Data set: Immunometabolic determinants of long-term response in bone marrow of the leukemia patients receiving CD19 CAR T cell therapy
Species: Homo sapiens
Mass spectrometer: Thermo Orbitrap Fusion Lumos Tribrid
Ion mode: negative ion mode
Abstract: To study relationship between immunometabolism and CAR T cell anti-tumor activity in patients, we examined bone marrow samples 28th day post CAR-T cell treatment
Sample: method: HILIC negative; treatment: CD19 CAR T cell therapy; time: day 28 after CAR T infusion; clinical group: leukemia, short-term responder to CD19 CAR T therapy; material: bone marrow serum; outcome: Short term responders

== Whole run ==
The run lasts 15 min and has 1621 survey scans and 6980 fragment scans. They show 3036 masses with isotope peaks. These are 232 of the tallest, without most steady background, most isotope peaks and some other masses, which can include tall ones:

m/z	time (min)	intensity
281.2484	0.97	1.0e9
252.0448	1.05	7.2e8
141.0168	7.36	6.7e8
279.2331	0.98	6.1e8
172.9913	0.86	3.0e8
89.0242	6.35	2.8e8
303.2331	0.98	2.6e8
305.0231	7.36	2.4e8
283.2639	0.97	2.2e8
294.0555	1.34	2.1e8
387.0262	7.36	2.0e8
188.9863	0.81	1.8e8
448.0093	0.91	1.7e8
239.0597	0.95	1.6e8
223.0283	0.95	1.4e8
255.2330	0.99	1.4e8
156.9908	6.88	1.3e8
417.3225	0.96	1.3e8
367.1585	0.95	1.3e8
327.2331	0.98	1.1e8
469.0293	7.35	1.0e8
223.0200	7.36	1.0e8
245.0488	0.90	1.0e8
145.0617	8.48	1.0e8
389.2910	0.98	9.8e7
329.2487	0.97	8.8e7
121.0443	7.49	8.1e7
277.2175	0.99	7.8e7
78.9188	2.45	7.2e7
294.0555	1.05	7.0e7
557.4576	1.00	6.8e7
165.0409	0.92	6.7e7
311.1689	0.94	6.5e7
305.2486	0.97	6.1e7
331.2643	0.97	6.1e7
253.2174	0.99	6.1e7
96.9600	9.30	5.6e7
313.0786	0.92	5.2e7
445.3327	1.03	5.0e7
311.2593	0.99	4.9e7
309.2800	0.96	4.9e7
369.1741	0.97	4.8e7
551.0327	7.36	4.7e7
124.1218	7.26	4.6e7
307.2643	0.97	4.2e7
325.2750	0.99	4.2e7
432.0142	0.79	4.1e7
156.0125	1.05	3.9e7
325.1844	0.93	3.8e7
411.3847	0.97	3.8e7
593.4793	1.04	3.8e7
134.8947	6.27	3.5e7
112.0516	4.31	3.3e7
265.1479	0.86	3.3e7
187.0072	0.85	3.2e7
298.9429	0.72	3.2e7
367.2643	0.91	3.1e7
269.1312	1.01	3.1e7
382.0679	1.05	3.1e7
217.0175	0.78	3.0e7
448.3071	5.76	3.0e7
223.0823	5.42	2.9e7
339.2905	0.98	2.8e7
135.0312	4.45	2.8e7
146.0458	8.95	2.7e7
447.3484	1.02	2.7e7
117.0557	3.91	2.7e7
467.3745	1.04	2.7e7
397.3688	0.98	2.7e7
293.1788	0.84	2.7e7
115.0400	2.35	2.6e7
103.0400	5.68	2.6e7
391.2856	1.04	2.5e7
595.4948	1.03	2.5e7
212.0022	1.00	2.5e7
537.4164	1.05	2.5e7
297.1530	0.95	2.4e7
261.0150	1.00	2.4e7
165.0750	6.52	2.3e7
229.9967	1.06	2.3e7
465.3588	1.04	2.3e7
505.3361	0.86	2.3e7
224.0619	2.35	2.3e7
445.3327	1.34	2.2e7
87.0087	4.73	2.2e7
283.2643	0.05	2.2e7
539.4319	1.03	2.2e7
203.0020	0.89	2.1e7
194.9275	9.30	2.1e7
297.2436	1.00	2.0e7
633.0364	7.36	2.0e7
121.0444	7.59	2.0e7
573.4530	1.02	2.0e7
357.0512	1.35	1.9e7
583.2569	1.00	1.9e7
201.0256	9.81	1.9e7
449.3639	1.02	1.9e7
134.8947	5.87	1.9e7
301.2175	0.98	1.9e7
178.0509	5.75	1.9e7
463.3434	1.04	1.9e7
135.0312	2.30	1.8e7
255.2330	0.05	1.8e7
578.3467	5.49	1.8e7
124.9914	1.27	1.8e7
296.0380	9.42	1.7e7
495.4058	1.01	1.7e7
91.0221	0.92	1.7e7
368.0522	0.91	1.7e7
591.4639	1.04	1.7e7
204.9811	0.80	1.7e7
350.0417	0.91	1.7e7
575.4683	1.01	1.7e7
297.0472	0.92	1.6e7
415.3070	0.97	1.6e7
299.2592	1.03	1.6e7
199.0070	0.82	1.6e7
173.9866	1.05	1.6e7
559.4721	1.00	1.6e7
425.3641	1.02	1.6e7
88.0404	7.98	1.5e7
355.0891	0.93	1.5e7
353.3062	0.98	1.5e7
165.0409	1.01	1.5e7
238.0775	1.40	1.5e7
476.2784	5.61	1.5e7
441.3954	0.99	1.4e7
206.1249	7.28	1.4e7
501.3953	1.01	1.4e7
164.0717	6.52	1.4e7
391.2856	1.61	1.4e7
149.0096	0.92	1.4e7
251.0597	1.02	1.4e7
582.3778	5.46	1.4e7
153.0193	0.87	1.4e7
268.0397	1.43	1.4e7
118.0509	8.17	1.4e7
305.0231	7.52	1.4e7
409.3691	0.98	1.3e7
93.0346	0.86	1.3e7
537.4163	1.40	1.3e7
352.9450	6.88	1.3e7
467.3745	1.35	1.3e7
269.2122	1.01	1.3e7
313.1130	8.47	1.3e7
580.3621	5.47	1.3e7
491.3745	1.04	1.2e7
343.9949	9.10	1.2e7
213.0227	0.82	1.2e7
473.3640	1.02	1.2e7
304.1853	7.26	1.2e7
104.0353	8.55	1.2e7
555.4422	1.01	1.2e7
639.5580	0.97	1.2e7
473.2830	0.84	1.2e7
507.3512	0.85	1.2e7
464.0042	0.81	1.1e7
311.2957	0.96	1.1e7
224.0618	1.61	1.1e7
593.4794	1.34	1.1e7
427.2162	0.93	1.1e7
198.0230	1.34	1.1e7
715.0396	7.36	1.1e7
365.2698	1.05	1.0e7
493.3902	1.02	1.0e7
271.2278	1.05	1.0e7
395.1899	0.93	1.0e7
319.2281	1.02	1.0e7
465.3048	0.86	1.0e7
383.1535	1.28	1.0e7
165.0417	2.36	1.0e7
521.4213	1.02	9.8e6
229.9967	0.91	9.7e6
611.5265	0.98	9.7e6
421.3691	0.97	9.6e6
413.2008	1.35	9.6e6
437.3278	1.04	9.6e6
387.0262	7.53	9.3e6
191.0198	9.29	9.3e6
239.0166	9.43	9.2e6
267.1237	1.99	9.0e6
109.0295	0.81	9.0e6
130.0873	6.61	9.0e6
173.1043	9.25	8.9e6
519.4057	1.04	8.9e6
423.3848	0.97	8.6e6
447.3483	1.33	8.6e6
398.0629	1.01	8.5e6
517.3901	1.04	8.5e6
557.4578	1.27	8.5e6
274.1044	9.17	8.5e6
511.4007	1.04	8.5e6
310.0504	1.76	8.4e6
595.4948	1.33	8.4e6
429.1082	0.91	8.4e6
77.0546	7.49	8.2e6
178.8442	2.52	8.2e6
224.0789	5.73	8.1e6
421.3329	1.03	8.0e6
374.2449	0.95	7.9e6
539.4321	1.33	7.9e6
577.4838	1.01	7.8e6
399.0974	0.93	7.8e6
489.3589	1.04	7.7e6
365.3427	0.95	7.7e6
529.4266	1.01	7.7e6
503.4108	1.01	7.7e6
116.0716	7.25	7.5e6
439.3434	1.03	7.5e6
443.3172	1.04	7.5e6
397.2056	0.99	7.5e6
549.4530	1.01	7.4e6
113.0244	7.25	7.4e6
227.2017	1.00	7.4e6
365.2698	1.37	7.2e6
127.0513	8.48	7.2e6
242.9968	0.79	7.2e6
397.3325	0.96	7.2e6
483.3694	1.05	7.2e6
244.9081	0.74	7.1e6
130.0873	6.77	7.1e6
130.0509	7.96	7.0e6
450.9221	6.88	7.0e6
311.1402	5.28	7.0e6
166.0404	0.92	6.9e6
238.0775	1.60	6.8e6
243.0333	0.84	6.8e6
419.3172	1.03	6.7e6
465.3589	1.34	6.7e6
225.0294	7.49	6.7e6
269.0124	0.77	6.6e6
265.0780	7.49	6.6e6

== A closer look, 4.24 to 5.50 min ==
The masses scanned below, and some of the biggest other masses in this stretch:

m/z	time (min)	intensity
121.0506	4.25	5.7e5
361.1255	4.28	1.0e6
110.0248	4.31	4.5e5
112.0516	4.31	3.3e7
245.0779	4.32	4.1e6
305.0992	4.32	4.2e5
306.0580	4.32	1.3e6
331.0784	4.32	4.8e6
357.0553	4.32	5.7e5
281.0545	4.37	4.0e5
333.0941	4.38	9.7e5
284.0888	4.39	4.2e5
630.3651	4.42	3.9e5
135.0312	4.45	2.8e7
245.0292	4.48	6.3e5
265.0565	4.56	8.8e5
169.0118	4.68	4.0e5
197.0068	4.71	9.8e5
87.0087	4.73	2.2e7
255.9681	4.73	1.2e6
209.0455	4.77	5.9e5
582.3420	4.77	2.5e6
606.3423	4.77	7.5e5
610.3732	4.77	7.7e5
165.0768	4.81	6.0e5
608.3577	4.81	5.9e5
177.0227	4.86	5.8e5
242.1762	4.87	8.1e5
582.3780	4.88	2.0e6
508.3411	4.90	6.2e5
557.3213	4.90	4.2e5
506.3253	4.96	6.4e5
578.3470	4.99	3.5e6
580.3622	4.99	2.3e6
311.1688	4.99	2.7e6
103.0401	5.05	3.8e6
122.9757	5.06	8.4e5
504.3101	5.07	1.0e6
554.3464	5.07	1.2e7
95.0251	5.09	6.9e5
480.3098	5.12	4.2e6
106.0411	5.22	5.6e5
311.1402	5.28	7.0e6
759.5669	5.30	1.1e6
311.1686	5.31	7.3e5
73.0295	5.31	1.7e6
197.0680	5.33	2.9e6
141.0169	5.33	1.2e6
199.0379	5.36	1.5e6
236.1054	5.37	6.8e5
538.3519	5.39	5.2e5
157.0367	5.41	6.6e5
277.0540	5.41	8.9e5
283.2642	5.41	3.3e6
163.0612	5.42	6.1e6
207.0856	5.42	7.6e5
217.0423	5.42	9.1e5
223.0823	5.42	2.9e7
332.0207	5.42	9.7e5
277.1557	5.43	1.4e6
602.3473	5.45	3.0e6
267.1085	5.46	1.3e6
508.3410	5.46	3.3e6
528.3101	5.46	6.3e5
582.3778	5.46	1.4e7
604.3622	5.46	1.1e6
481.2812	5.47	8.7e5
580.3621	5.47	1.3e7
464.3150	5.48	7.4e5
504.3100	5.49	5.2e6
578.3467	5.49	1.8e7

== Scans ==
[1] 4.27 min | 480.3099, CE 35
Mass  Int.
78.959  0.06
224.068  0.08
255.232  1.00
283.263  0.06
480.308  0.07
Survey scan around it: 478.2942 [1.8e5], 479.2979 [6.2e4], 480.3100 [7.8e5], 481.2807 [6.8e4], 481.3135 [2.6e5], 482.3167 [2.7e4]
Likely formula C23H48NO7P ([M-H]-, ion C23H47NO7P-). (p = 0.99). Class: Glycerophospholipids.
Fragment ions:
- 78.959 O3P-
- 224.068 C7H15NO5P-
- 255.232 C16H31O2-
- 283.263 C18H35O2-
- 480.308 precursor

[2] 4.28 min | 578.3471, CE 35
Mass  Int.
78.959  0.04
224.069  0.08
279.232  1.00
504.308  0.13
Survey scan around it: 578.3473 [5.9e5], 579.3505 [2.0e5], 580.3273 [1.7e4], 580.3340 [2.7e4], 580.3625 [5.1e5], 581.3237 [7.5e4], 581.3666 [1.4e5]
Likely the lipid LPC 18:2 (C26H50NO7P, [M+CH3COO]-). (p = 0.86).
Fragment ions:
- 224.069 C7H15NO5P-
- 279.232 C18H31O2-
- 504.308 C25H47NO7P- (C3H6O2 lost)

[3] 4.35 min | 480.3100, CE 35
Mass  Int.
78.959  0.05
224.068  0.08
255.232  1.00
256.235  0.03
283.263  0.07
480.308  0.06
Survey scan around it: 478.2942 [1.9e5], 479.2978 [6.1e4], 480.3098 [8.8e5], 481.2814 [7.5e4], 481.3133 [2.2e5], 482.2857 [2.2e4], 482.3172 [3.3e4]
Likely formula C23H48NO7P ([M-H]-, ion C23H47NO7P-). (p = 0.99).
Fragment ions:
- 78.959 O3P-
- 224.068 C7H15NO5P-
- 255.232 C16H31O2-
- 283.263 C18H35O2-
- 480.308 precursor

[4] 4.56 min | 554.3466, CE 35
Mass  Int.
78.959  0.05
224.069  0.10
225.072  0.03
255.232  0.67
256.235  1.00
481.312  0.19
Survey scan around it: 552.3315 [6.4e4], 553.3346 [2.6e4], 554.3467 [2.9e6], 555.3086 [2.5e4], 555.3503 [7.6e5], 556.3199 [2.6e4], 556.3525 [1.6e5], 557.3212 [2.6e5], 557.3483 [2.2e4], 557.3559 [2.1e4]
The ion is C26H53NO9P-. Much of the strong signal is not assigned to this ion.

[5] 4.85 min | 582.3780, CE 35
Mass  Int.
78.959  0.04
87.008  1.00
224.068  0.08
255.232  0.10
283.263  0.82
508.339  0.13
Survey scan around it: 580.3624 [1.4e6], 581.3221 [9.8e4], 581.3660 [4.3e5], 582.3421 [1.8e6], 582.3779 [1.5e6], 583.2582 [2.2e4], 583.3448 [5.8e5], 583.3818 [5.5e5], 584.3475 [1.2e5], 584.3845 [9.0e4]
Likely formula C26H54NO7P ([M+CH3COO]-, ion C28H57NO9P-). (p = 0.90) Class: Glycerophospholipids. The spectrum may be mixed.
Fragment ions:
- 87.008 C3H3O3-
- 224.068 C7H15NO5P-
- 255.232 C16H31O2-
- 283.263 C18H35O2-
- 508.339 C25H51NO7P- (C3H6O2 lost)

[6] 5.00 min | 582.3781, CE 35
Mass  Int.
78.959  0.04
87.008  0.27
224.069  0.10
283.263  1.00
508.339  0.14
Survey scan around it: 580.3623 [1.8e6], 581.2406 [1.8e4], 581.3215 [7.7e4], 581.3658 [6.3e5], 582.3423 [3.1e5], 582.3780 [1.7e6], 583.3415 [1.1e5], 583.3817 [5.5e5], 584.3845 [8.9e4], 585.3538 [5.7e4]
[M+CH3COO]- of C26H54NO7P. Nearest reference: LPC 18:0; the fit is partial. Belongs to lysophosphatidylcholine.
Fragment ions:
- 78.959 O3P-
- 224.069 C7H15NO5P-
- 283.263 C18H35O2-

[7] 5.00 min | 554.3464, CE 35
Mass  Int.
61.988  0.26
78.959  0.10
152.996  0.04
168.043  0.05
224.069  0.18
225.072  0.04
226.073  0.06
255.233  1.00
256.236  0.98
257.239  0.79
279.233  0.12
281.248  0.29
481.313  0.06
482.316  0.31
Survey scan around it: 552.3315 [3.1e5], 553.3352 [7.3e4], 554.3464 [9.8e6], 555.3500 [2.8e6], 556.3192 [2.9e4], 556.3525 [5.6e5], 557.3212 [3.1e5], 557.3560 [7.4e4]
The ion is C26H53NO9P-. (p = 0.96). Class: Glycerophospholipids.
Fragment ions:
- 78.959 O3P-
- 152.996 C3H6O5P-
- 168.043 C4H11NO4P-
- 224.069 C7H15NO5P-
- 255.233 C16H31O2-
- 279.233 C18H31O2-
- 281.248 C18H33O2-

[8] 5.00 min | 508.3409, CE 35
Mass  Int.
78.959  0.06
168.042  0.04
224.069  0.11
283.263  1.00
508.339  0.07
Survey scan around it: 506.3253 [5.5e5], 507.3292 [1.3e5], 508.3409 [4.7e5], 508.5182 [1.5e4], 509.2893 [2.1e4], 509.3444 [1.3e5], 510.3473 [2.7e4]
The ion is C25H51NO7P-. (p = 1.00). Class: Glycerophospholipids.
Fragment ions:
- 78.959 O3P-
- 224.069 C7H15NO5P-
- 283.263 C18H35O2-
- 508.339 precursor

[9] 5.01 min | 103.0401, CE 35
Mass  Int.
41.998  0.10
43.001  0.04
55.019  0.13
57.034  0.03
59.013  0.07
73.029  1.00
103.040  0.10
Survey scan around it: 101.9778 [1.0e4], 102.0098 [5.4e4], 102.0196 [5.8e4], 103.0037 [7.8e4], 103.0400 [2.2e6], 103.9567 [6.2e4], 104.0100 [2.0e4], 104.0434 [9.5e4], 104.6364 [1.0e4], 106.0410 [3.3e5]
The ion is C4H7O3-. (p = 1.00).
Fragment ions:
- 55.019 C3H3O- (CH4O2 lost)
- 59.013 C2H3O2- (C2H4O lost)
- 73.029 C3H5O2- (CH2O lost)
- 103.040 precursor

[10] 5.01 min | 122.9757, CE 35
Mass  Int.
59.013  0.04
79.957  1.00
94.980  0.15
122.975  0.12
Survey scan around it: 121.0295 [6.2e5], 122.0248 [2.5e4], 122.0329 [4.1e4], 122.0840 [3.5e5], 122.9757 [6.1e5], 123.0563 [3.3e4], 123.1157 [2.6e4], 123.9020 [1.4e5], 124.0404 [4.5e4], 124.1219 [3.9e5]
The ion is C2H3O4S-. (p = 1.00).
Fragment ions:
- 94.980 CH3O3S- (CO lost)
- 122.975 precursor

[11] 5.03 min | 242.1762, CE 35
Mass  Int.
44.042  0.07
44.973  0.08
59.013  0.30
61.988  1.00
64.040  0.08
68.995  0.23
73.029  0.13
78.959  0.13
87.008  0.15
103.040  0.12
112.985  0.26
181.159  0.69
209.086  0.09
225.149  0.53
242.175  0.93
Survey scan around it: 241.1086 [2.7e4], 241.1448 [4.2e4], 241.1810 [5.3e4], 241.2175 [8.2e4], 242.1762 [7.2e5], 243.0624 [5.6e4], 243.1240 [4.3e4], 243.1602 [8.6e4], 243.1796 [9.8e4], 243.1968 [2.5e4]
The ion is C13H24NO3-. (p = 0.97).
Fragment ions:
- 59.013 C2H3O2-
- 64.040 CH6NO2-
- 73.029 C3H5O2-
- 87.008 C3H3O3-
- 103.040 C4H7O3-
- 181.159 C12H21O- (CH3NO2 lost)
- 225.149 C13H21O3- (NH3 lost)
- 242.175 precursor

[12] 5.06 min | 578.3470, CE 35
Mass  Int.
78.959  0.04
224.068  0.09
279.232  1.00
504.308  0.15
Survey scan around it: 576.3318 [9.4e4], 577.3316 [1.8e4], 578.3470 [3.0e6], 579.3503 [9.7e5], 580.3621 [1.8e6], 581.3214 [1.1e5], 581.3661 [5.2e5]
Likely the lipid LPC 18:2 (C26H50NO7P, [M+CH3COO]-). (p = 0.86).
Fragment ions:
- 224.068 C7H15NO5P-
- 279.232 C18H31O2-
- 504.308 C25H47NO7P- (C3H6O2 lost)

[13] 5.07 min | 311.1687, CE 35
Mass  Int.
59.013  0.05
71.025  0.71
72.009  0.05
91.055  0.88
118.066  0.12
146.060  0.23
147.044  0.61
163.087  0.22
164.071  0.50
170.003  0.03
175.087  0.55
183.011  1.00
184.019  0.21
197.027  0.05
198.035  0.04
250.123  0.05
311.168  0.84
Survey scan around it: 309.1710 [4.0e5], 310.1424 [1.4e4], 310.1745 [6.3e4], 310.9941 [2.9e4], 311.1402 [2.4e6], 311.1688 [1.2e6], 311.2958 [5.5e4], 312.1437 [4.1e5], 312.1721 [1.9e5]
Likely formula C17H28O3S ([M-H]-, ion C17H27O3S-). (p = 0.96). Class: Benzene and substituted derivatives.
Possible structures for C17H28O3S [M-H]- (probability):
- 4-undecan-6-ylbenzenesulfonic acid, CCCCCC(CCCCC)c1ccc(S(=O)(=O)O)cc1: 0.04
- 4-undecan-2-ylbenzenesulfonic acid, CCCCCCCCCC(C)c1ccc(S(=O)(=O)O)cc1: 0.04
- 4-undecan-3-ylbenzenesulfonic acid, CCCCCCCCC(CC)c1ccc(S(=O)(=O)O)cc1: 0.03
- C11-LAS, CCCCCCC(CCCC)c1ccc(S(=O)(=O)O)cc1: 0.03
- none of these: 0.86
Fragment ions:
- 59.013 C2H3O2-
- 91.055 C7H7-
- 147.044 C9H7O2-
- 183.011 C8H7O3S-
- 184.019 C8H8O3S-•
- 197.027 C9H9O3S-
- 311.168 precursor

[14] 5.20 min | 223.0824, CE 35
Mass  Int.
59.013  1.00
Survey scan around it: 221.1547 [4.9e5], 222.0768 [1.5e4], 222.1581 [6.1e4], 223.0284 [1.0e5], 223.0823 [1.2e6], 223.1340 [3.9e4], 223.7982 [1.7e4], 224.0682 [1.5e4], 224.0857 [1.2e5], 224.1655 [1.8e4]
Likely formula C8H16O7 ([M-H]-, ion C8H15O7-). A better scan would help confirm this. (p = 0.81).
Fragment ions:
- 59.013 C2H3O2-

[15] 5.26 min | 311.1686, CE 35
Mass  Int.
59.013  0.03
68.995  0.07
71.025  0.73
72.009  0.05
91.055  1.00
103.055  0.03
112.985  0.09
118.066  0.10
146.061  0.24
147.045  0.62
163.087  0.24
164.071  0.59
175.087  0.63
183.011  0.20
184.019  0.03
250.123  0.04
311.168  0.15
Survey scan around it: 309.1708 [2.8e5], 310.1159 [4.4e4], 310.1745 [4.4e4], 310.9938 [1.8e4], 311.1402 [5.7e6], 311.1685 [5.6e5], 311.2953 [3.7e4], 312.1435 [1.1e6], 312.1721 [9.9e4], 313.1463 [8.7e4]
The ion is C17H27O3S-. A better scan would help confirm this. Much of the strong signal is not assigned to this ion. The spectrum may be mixed.

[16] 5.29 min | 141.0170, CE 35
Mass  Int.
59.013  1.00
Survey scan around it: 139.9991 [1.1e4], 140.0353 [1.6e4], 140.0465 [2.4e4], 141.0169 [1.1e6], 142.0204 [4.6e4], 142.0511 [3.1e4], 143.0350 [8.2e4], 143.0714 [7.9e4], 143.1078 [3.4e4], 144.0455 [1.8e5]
Likely formula C3H6O2 ([M-H+HCOONa]-, ion C4H6NaO4-). This ion alone may not settle the call. (p = 0.78).
Fragment ions:
- 59.013 C2H3O2- (C2H3NaO2 lost)

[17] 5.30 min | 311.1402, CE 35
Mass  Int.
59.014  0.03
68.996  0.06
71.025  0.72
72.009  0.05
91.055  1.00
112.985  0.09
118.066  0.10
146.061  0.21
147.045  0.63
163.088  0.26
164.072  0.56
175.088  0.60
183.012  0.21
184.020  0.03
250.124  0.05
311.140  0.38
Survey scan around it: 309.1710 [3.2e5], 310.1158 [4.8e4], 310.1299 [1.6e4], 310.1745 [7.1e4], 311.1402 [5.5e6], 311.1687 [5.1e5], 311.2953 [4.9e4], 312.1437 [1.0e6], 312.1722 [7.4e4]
Likely Phe-Phe, NC(Cc1ccccc1)C(=O)NC(Cc1ccccc1)C(=O)O or a close isomer (C18H20N2O3, [M-H]-). (p = 0.85). Class: Carboxylic acids and derivatives.
Fragment ions:
- 71.025 C2H3N2O-
- 72.009 C2H2NO2-
- 91.055 C7H7-
- 118.066 C8H8N-
- 146.061 C9H8NO-
- 147.045 C9H7O2-
- 163.088 C9H11N2O-
- 164.072 C9H10NO2-
- 175.088 C10H11N2O-
- 311.140 precursor

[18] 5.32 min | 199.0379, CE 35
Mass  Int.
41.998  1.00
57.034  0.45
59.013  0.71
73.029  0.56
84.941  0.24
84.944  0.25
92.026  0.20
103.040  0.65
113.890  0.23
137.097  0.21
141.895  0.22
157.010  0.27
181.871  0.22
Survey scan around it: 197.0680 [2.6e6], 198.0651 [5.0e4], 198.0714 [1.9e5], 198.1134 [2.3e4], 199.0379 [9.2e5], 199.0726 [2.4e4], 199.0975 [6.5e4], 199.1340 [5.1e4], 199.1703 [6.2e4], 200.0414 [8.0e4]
The ion is C6H12ClO5-. This ion alone may not settle the call.

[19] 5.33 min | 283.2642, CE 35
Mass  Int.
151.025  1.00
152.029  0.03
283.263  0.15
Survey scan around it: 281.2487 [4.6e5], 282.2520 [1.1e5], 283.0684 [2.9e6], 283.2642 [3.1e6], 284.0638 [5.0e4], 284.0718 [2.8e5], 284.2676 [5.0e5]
Best ion formula, uncertain: C18H35O2-. Much of the strong signal is not assigned to this ion. The spectrum may be mixed.

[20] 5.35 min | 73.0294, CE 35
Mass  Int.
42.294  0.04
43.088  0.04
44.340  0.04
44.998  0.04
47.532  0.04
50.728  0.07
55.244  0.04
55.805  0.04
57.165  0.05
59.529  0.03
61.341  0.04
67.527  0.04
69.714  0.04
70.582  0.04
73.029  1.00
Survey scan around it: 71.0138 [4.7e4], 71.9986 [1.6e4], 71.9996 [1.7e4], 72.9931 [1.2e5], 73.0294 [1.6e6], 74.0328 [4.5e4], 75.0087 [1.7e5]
The ion is C3H5O2-. A better scan would help confirm this.

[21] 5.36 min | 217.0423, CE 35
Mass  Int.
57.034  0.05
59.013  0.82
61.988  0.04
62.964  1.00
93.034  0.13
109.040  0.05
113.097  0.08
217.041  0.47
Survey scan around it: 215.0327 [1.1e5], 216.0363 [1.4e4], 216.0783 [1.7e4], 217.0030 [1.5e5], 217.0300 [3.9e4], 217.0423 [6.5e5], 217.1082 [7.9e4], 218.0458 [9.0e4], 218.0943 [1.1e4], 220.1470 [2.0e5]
Tentatively Diphenylphosphinic acid, O=P(O)(c1ccccc1)c1ccccc1 (C12H11O2P, [M-H]-). (p = 0.52).
Possible structures for C12H11O2P [M-H]- (probability):
- Diphenylphosphinic acid, O=P(O)(c1ccccc1)c1ccccc1: 0.52
- none of these: 0.48
Fragment ions:
- 62.964 O2P-
- 217.041 precursor

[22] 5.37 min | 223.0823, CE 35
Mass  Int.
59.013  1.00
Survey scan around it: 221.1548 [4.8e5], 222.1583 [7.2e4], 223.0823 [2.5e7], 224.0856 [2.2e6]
Likely formula C6H12O5 ([M+CH3COO]-, ion C8H15O7-). This ion alone may not settle the call. (p = 0.88).
Fragment ions:
- 59.013 C2H3O2-

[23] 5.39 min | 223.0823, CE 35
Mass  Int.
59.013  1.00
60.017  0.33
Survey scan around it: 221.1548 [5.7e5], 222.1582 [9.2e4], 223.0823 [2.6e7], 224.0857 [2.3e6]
Best ion formula, uncertain: C8H15O7-. (p = 0.89).
Fragment ions:
- 59.013 C2H3O2-

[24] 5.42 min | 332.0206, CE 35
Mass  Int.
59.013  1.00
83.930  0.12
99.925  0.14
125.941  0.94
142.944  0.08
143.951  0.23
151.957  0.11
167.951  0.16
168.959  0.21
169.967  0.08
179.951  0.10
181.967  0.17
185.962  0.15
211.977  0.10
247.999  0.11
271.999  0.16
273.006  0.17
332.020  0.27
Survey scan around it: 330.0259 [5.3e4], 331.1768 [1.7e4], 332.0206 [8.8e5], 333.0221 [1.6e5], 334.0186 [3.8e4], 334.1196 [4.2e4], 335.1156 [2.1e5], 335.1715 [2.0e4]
Reads as inorganic or metal-containing ion. (p = 0.80)

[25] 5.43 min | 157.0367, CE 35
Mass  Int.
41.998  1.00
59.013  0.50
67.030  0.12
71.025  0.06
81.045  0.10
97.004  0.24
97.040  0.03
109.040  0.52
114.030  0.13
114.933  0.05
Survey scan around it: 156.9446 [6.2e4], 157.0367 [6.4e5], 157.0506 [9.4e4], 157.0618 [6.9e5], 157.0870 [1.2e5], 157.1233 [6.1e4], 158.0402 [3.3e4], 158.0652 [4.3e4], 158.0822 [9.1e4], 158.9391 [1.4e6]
Tentatively Allantoin, NC(=O)NC1N=C(O)N=C1O (C4H6N4O3, [M-H]-). (p = 0.69) The spectrum may be mixed.
Possible structures for C4H6N4O3 [M-H]- (probability):
- Allantoin, NC(=O)NC1N=C(O)N=C1O: 0.69
- (5-hydroxy-2-oxo-1H-imidazol-3-yl)urea, NC(=O)Nn1cc(O)[nH]c1=O: 0.08
- (4-hydroxy-2-oxo-1H-imidazol-3-yl)urea, NC(=O)Nn1c(O)c[nH]c1=O: 0.04
- 6-amino-5-hydroxyimino-1,3-diazinane-2,4-dione, NC1NC(=O)NC(=O)C1=NO: 0.03
- none of these: 0.16
Fragment ions:
- 41.998 CNO-
- 59.013 C2H3O2- (C2H2N4O lost)
- 67.030 C3H3N2- (CH2N2O3 lost)
- 71.025 C2H3N2O- (C2H2N2O2 lost)
- 97.004 C3HN2O2- (CH4N2O lost)
- 114.030 C3H4N3O2- (HNCO lost)

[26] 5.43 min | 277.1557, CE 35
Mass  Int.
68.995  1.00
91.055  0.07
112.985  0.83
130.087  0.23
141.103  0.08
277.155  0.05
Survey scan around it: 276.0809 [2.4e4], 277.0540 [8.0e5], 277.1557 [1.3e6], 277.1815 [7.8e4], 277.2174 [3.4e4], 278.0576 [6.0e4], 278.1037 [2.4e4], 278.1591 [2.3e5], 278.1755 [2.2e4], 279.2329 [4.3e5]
Best ion formula, uncertain: C15H21N2O3-. The call may need more than this one scan. Much of the strong signal is not assigned to this ion.

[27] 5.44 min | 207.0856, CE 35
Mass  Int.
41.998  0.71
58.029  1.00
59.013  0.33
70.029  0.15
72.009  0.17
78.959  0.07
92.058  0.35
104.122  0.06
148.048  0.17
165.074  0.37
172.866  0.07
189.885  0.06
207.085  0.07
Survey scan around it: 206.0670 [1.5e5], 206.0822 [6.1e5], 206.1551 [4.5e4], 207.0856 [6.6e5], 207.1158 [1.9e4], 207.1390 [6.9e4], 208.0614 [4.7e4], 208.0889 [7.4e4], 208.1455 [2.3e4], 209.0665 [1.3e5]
Likely formula C11H13NO3 ([M-H]-, ion C11H12NO3-). What was isolated is the M+1 isotope of that ion. (p = 0.88)

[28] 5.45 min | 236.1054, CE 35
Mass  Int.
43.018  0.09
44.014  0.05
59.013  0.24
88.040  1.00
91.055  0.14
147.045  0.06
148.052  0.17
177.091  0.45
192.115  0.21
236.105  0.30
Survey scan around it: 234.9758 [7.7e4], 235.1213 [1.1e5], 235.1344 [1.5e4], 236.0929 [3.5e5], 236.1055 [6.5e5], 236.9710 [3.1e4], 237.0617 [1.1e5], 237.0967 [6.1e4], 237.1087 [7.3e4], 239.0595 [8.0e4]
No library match. Tentative formulas, best first: C9H19NO4P-, score 0.17. Neutral losses: CO2 to 192.115. By mass alone: 91.055 C7H7-, 88.040 C3H6NO2-, 59.013 C2H3O2-, 43.018 C2H3O-.

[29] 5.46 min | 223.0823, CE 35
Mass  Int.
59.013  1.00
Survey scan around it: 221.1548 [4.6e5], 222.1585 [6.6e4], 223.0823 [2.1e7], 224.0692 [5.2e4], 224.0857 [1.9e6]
Likely formula C6H12O5 ([M+CH3COO]-, ion C8H15O7-). (p = 0.90). Class: Organooxygen compounds. This ion alone may not settle the call.
Fragment ions:
- 59.013 C2H3O2-

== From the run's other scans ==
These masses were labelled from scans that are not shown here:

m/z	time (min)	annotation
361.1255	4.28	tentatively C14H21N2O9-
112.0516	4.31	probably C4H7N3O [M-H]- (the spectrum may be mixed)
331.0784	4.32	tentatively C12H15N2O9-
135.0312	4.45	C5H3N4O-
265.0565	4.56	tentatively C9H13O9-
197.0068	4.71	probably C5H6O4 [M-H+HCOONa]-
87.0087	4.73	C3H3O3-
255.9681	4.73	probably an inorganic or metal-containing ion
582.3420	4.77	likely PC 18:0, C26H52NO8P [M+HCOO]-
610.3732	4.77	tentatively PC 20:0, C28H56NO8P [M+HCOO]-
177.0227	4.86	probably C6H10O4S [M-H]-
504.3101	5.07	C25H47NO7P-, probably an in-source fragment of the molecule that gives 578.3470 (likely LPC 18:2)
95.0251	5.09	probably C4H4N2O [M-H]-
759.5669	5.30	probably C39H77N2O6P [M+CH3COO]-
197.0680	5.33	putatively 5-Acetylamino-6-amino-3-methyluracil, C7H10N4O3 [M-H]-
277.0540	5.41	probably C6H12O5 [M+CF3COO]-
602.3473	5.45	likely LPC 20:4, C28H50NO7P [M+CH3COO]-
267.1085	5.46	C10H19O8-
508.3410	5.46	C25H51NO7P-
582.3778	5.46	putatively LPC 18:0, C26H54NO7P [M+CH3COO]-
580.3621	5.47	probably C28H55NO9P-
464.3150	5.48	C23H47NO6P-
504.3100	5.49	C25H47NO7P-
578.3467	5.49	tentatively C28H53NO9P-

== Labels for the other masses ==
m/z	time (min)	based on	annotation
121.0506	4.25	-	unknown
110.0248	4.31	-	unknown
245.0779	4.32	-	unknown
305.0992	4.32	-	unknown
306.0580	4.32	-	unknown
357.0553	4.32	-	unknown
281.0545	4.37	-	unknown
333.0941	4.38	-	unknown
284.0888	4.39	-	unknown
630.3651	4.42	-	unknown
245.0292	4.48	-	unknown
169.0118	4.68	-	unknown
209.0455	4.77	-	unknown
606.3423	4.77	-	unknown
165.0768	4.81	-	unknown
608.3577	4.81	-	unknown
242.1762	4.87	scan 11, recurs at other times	C13H24NO3- (perhaps background, or a peak's tail)
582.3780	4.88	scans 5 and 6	tentatively LPC 18:0 or an isomer, C26H54NO7P [M+CH3COO]-
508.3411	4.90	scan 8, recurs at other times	C25H51NO7P- (perhaps background, or a peak's tail)
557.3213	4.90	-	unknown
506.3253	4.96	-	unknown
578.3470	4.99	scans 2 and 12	likely LPC 18:2, C26H50NO7P [M+CH3COO]-
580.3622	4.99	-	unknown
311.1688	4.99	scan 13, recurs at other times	probably C17H28O3S [M-H]- (perhaps background, or a peak's tail)
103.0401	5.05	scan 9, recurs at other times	C4H7O3- (perhaps background, or a peak's tail)
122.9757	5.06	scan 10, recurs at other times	C2H3O4S- (perhaps background, or a peak's tail)
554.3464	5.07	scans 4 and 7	probably C26H53NO9P- (the spectrum may be mixed)
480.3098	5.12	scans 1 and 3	probably C23H48NO7P [M-H]-
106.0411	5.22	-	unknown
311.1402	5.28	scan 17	likely Phe-Phe or an isomer, C18H20N2O3 [M-H]-
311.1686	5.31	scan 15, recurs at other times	probably C17H27O3S- (the spectrum may be mixed) (perhaps background, or a peak's tail)
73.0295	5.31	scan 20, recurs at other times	probably C3H5O2- (perhaps background, or a peak's tail)
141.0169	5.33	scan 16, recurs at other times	probably C3H6O2 [M-H+HCOONa]- (perhaps background, or a peak's tail)
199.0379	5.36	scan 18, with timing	probably [M+Cl]- of the molecule that gives 277.0540 (C6H12O5)
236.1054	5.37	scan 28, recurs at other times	unknown (perhaps background, or a peak's tail)
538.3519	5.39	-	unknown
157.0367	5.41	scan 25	tentatively Allantoin, C4H6N4O3 [M-H]- (the spectrum may be mixed)
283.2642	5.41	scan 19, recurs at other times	tentatively C18H35O2- (the spectrum may be mixed) (perhaps background, or a peak's tail)
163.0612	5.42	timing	probably [M-H]- of the molecule that gives 277.0540 (C6H12O5)
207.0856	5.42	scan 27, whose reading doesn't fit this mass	unknown
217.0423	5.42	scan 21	tentatively Diphenylphosphinic acid, C12H11O2P [M-H]-, usually a lab contaminant
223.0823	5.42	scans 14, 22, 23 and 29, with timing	probably [M+CH3COO]- of the molecule that gives 277.0540 (C6H12O5)
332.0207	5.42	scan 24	probably an inorganic or metal-containing ion
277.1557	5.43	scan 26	tentatively C15H21N2O3- (the spectrum may be mixed)
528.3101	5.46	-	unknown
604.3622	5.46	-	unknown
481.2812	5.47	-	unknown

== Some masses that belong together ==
- At 4.99 min, 2 masses probably come from one molecule, likely LPC 18:2 (C26H50NO7P): 578.3470 [M+CH3COO]- and 504.3101 fragment.
- At 5.41 min, 4 masses probably come from one molecule, C6H12O5: 277.0540 [M+CF3COO]-, 163.0612 [M-H]-, 223.0823 [M+CH3COO]- and 199.0379 [M+Cl]-.